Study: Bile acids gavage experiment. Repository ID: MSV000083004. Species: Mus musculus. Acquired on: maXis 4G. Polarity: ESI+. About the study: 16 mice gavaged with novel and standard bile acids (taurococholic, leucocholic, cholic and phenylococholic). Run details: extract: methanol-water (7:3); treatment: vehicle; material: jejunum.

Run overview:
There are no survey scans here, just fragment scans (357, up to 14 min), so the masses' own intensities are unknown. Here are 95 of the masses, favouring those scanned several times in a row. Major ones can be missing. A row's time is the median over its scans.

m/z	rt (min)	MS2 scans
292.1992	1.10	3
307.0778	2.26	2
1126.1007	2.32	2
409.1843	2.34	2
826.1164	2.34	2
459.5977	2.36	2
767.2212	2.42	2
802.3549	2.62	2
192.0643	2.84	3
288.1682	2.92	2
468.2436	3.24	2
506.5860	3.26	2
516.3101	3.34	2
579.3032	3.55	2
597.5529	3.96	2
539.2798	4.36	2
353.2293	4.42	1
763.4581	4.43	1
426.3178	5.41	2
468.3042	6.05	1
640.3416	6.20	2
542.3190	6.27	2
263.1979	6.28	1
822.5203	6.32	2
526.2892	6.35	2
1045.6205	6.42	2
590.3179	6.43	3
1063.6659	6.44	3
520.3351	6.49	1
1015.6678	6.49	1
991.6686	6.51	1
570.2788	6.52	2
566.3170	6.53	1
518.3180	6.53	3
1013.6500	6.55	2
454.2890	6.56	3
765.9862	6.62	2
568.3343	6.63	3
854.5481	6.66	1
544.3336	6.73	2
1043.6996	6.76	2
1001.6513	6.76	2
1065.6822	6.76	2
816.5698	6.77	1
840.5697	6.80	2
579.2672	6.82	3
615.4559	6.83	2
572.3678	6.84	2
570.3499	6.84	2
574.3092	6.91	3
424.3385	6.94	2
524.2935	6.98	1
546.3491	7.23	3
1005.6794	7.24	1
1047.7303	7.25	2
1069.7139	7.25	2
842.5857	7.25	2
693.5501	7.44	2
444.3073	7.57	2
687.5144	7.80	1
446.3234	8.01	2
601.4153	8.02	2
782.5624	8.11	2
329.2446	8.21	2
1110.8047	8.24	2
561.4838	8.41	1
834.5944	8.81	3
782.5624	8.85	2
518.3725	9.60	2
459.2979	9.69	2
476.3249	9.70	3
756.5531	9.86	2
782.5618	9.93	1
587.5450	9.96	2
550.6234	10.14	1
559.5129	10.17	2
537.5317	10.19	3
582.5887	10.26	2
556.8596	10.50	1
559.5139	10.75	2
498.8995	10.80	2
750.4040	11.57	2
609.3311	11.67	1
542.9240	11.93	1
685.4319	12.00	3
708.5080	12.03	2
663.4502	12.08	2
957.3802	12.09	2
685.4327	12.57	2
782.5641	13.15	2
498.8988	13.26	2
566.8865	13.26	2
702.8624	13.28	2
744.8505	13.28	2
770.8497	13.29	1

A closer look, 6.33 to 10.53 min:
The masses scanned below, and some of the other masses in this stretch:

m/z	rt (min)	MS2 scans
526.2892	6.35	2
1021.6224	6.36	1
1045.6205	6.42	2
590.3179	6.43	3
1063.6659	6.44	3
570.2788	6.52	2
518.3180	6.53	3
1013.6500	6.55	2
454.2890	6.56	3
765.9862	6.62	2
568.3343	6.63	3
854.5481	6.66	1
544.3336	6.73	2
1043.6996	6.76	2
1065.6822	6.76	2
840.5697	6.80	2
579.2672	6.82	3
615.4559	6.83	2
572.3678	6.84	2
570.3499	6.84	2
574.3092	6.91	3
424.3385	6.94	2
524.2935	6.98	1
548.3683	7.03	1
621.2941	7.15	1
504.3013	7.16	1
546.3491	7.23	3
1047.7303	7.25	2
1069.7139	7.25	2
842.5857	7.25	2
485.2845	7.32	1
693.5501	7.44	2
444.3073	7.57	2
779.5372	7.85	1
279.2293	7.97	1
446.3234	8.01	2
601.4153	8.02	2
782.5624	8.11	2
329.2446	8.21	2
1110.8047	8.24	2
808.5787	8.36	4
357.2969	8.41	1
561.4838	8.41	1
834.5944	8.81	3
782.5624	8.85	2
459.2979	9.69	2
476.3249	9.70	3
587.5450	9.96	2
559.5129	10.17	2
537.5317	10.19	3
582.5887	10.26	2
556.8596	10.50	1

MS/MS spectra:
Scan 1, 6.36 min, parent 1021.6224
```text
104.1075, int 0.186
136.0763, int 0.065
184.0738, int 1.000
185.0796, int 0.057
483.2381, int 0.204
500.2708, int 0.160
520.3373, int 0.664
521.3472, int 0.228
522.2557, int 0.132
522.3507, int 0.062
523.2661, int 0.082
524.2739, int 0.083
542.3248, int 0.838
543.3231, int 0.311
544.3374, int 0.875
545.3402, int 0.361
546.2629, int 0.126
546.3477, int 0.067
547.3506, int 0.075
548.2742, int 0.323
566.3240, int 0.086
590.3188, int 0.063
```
Small ions: 136.0763 C8H10NO+, 104.1075 C5H14NO+. Possible markers: 104.1075 (choline). Formula: undetermined. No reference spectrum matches.

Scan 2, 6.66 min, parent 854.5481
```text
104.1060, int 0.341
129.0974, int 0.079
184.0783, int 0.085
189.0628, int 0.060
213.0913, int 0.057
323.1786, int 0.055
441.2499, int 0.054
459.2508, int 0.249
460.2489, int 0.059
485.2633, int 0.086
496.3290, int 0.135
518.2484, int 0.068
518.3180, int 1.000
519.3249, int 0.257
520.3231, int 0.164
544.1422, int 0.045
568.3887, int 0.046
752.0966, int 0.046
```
C46H81NO11P+; most likely C46H80NO11P as [M+H]+. No structure assigned.
Candidates for C46H80NO11P [M+H]+, with the chance of each: PC(18:4(6Z,9Z,12Z,15Z)/PGF1alpha), CCC=CCC=CCC=CCC=CCCCCC(=O)OCC(COP(=O)([O-])OCC[N+](C)(C)C)OC(=O)CCCCCCC1C(O)CC(O)C1C=CC(O)CCCCC 0.08; CCC=CCC(O)C=CC1C2CC(OO2)C1CC=CCCCC(=O)OC(COC(=O)CCCCCCCC=CCCCCCCCC)COP(=O)([O-])OCC[N+](C)(C)C 0.04; other 0.88
Peaks: 519.3249 = C30H48O5P+; 518.3180 = C30H47O5P+•; 496.3290 = C27H46NO7+; 459.2508 = C23H40O7P+; 441.2499 = C23H37O8+; 213.0913 = C14H13O2+

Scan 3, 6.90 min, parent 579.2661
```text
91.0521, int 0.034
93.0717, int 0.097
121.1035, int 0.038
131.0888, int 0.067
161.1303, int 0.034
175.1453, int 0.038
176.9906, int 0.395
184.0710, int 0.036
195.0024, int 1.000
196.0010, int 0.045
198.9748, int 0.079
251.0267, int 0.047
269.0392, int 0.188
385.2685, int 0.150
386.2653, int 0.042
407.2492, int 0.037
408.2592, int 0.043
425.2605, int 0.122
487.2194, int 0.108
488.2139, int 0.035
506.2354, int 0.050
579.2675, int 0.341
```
A weak lead: LPG 22:6, C28H45O9P, [M+Na]+.
Peaks: 579.2675 = C28H45NaO9P+ (precursor); 195.0024 = C3H9NaO6P+

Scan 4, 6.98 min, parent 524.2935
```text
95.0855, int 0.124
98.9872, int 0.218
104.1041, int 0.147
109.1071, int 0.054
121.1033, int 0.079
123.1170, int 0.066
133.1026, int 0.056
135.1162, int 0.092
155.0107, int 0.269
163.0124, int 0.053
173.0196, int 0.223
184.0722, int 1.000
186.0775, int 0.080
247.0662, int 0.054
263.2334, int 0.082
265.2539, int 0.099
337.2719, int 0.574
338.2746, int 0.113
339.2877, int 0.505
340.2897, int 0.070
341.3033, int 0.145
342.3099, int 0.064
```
A weak lead: LPS 18:1, C24H46NO9P, [M+H]+.

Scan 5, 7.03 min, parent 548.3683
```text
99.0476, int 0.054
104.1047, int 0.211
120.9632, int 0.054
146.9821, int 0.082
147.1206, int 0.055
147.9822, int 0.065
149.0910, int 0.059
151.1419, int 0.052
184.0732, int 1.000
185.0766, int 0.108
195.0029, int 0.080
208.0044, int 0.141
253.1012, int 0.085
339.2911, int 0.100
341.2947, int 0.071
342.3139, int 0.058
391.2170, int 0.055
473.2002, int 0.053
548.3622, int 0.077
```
Likely the lipid LPC 20:2 (C28H54NO7P, [M+H]+).
Peaks: 339.2911 = C21H39O3+; 184.0732 = C5H15NO4P+

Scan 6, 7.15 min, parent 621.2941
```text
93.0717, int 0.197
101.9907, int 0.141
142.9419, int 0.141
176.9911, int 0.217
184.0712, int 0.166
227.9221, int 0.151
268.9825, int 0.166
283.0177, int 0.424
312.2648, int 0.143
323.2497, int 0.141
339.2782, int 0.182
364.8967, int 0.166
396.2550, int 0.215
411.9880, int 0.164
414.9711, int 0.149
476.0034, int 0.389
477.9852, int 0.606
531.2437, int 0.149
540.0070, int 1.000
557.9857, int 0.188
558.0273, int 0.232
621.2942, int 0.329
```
Ion formula probably C27H51NaO12P+. A better scan would help confirm this. Much of the strong signal is not assigned to this ion.

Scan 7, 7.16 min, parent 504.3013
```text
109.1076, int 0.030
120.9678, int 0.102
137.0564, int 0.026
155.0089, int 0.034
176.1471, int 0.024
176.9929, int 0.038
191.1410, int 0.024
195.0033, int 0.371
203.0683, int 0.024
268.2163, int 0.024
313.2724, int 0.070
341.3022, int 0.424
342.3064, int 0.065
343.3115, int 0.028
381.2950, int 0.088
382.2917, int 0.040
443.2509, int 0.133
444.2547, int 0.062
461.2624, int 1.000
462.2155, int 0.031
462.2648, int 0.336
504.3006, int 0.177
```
A weak lead: LPE 18:0, C23H48NO7P, [M+Na]+.
Peaks: 461.2624 = C21H43NaO7P+ loss of C2H5N; 382.2917 = C20H41NNaO4+; 313.2724 = C19H37O3+; 195.0033 = C3H9NaO6P+; 120.9678 = C2H2O4P+

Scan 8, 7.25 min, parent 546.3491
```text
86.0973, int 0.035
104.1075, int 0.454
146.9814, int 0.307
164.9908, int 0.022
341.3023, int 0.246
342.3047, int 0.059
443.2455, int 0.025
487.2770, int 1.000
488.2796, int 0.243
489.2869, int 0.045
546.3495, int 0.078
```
Ion formula probably C28H53NO7P+. A better scan would help confirm this.

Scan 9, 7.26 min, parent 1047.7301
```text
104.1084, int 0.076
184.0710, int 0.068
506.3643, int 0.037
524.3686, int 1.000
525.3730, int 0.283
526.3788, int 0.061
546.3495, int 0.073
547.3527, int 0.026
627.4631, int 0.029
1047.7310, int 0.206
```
The ion is C52H109N2O14P2+. Much of the strong signal is not assigned to this ion.

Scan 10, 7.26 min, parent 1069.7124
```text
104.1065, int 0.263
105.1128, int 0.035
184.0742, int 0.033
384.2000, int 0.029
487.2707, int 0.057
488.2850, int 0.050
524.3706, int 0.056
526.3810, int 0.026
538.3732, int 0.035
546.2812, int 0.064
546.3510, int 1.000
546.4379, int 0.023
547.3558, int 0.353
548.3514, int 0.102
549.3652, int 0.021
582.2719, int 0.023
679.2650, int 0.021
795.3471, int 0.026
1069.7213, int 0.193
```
The ion is C52H108N2NaO14P2+. Much of the strong signal is not assigned to this ion.

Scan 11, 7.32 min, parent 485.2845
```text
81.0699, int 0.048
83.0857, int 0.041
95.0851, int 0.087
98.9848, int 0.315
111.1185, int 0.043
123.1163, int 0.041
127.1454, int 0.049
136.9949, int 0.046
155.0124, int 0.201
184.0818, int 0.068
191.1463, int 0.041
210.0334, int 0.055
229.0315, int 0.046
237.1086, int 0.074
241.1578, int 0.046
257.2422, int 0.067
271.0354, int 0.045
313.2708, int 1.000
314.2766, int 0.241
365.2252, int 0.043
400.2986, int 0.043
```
The ion is C22H46O9P+. A better scan would help confirm this.

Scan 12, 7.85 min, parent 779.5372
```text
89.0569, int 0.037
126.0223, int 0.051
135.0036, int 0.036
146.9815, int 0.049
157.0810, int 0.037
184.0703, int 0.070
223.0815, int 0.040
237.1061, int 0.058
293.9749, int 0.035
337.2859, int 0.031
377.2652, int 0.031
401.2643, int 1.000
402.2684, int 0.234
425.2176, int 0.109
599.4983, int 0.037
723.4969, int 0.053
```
Ion formula probably C44H77NO8P+. What was isolated is the M+1 isotope of that ion.

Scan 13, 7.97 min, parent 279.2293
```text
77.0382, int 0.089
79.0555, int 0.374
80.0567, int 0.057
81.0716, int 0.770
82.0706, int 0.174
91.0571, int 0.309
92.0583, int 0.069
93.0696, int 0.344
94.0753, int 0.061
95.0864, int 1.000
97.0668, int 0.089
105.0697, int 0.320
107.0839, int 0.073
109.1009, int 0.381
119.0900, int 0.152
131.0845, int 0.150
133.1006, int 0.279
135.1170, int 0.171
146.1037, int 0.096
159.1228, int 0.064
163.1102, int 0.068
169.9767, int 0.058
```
The ion is C18H31O2+. A better scan would help confirm this.
Peaks: 135.1170 = C10H15+; 133.1006 = C10H13+; 109.1009 = C8H13+; 105.0697 = C8H9+; 95.0864 = C7H11+; 93.0696 = C7H9+; 77.0382 = C6H5+

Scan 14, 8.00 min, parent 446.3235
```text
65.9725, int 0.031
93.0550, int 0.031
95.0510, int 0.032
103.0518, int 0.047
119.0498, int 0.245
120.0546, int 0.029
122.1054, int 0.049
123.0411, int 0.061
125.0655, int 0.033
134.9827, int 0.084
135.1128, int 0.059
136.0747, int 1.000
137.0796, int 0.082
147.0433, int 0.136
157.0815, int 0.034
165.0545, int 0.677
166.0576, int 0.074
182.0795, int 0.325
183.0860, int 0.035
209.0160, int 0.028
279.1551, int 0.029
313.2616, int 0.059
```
The ion is C27H44NO4+. A better scan would help confirm this.

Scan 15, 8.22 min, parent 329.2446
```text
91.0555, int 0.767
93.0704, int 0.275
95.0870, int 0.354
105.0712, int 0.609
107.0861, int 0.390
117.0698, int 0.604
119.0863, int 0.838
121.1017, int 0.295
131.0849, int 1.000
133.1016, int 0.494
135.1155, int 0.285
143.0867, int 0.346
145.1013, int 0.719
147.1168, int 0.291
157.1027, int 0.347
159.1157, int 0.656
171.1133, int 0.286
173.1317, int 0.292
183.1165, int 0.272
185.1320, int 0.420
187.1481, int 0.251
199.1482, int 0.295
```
A weak lead: FA 22:6, C22H32O2, [M+H]+.
Peaks: 199.1482 = C15H19+; 187.1481 = C14H19+; 185.1320 = C14H17+; 183.1165 = C14H15+; 147.1168 = C11H15+; 145.1013 = C11H13+; 143.0867 = C11H11+; 133.1016 = C10H13+; 131.0849 = C10H11+; 121.1017 = C9H13+; 119.0863 = C9H11+; 117.0698 = C9H9+; 107.0861 = C8H11+; 93.0704 = C7H9+

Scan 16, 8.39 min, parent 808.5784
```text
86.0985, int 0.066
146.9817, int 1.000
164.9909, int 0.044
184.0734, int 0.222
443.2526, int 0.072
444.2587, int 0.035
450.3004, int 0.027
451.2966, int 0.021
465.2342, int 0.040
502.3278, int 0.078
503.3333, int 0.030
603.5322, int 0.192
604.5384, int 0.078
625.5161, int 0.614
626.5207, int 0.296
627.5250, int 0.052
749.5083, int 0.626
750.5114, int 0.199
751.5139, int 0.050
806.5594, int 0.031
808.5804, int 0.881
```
The ion is C44H84NNaO8P+. Class: Glycerophospholipids.
Peaks: 808.5804 = C44H84NNaO8P+ (precursor); 749.5083 = C41H75NaO8P+ loss of C3H9N; 146.9817 = C2H5NaO4P+

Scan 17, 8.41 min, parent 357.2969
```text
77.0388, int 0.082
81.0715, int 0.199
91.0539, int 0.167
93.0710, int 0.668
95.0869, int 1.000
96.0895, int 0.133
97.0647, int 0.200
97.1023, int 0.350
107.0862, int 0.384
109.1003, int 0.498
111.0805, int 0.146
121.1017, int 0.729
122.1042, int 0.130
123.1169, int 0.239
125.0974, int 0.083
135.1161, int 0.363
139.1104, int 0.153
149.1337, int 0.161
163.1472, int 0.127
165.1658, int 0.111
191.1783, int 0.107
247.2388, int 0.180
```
The ion is C21H41O4+. Class: Glycerolipids. A better scan would help confirm this.
Peaks: 149.1337 = C11H17+; 135.1161 = C10H15+; 123.1169 = C9H15+; 121.1017 = C9H13+; 111.0805 = C7H11O+; 107.0862 = C8H11+; 97.0647 = C6H9O+; 93.0710 = C7H9+; 91.0539 = C7H7+; 77.0388 = C6H5+

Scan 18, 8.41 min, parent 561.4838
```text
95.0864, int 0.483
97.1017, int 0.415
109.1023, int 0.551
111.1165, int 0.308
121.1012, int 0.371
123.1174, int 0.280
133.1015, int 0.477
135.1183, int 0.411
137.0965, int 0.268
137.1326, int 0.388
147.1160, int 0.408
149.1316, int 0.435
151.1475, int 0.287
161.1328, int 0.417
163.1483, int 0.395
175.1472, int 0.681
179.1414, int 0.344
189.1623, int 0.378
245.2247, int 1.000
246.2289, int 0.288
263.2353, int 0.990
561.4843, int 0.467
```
The ion is C36H65O4+. A better scan would help confirm this.

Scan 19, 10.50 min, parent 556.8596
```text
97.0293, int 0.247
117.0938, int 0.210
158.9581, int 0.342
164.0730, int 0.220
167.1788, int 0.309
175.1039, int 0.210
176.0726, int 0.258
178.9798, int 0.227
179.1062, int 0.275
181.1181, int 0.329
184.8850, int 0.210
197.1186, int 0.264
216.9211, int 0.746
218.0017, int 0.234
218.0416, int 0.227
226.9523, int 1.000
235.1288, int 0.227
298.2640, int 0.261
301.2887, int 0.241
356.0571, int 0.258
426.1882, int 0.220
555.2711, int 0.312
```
Small ions: 167.1788 C12H23+, 97.0293 C5H5O2+. Formula: undetermined. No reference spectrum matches.

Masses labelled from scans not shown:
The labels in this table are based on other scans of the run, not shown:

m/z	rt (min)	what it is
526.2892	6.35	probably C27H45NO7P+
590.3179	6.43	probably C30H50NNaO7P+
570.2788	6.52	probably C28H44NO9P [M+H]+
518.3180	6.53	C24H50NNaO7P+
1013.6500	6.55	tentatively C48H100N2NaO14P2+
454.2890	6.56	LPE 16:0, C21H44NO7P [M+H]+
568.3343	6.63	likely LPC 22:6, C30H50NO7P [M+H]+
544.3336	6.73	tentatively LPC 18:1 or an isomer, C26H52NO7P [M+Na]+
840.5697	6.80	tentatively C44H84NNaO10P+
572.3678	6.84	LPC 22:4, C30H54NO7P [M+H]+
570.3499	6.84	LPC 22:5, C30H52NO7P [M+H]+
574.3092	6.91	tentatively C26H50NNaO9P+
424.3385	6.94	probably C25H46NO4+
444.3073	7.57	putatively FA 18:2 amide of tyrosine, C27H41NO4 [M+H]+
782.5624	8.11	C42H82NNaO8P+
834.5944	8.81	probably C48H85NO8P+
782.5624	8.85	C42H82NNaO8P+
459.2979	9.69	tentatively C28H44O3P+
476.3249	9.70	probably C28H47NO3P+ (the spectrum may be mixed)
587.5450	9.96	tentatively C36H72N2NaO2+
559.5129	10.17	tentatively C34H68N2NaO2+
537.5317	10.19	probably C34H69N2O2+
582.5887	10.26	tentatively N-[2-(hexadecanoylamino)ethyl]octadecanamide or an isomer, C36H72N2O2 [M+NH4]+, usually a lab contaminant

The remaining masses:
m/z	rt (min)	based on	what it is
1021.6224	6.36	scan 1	not assigned
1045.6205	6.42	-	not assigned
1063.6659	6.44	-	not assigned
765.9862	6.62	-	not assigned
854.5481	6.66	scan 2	probably C46H80NO11P [M+H]+
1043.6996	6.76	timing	probably [2M+H]+ of the molecule that gives 544.3336 (tentatively LPC 18:1 or an isomer)
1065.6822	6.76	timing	probably [2M+Na]+ of the molecule that gives 544.3336 (tentatively LPC 18:1 or an isomer)
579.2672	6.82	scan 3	tentatively LPG 22:6, C28H45O9P [M+Na]+
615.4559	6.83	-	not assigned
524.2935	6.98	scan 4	tentatively LPS 18:1, C24H46NO9P [M+H]+
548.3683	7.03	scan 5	likely LPC 20:2, C28H54NO7P [M+H]+
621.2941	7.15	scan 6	tentatively C27H51NaO12P+ (the spectrum may be mixed)
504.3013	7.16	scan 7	tentatively LPE 18:0, C23H48NO7P [M+Na]+
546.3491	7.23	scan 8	tentatively C28H53NO7P+
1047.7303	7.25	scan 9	probably C52H109N2O14P2+ (the spectrum may be mixed)
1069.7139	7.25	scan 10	probably C52H108N2NaO14P2+ (the spectrum may be mixed)
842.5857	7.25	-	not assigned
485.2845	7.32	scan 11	probably C22H46O9P+
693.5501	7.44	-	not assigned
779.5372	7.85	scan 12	perhaps an isotope peak of C44H77NO8P+
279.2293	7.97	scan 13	probably C18H31O2+
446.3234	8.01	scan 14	probably C27H44NO4+
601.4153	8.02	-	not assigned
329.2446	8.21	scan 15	tentatively FA 22:6, C22H32O2 [M+H]+
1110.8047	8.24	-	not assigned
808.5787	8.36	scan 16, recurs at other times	C44H84NNaO8P+ (perhaps background, or a peak's tail)
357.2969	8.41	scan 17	probably C21H41O4+
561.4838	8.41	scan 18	probably C36H65O4+
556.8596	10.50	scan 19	not assigned

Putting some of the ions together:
- At 6.73 min, 3 masses probably come from one molecule, tentatively LPC 18:1 or an isomer (C26H52NO7P): 544.3336 [M+Na]+, 1043.6996 [2M+H]+ and 1065.6822 [2M+Na]+.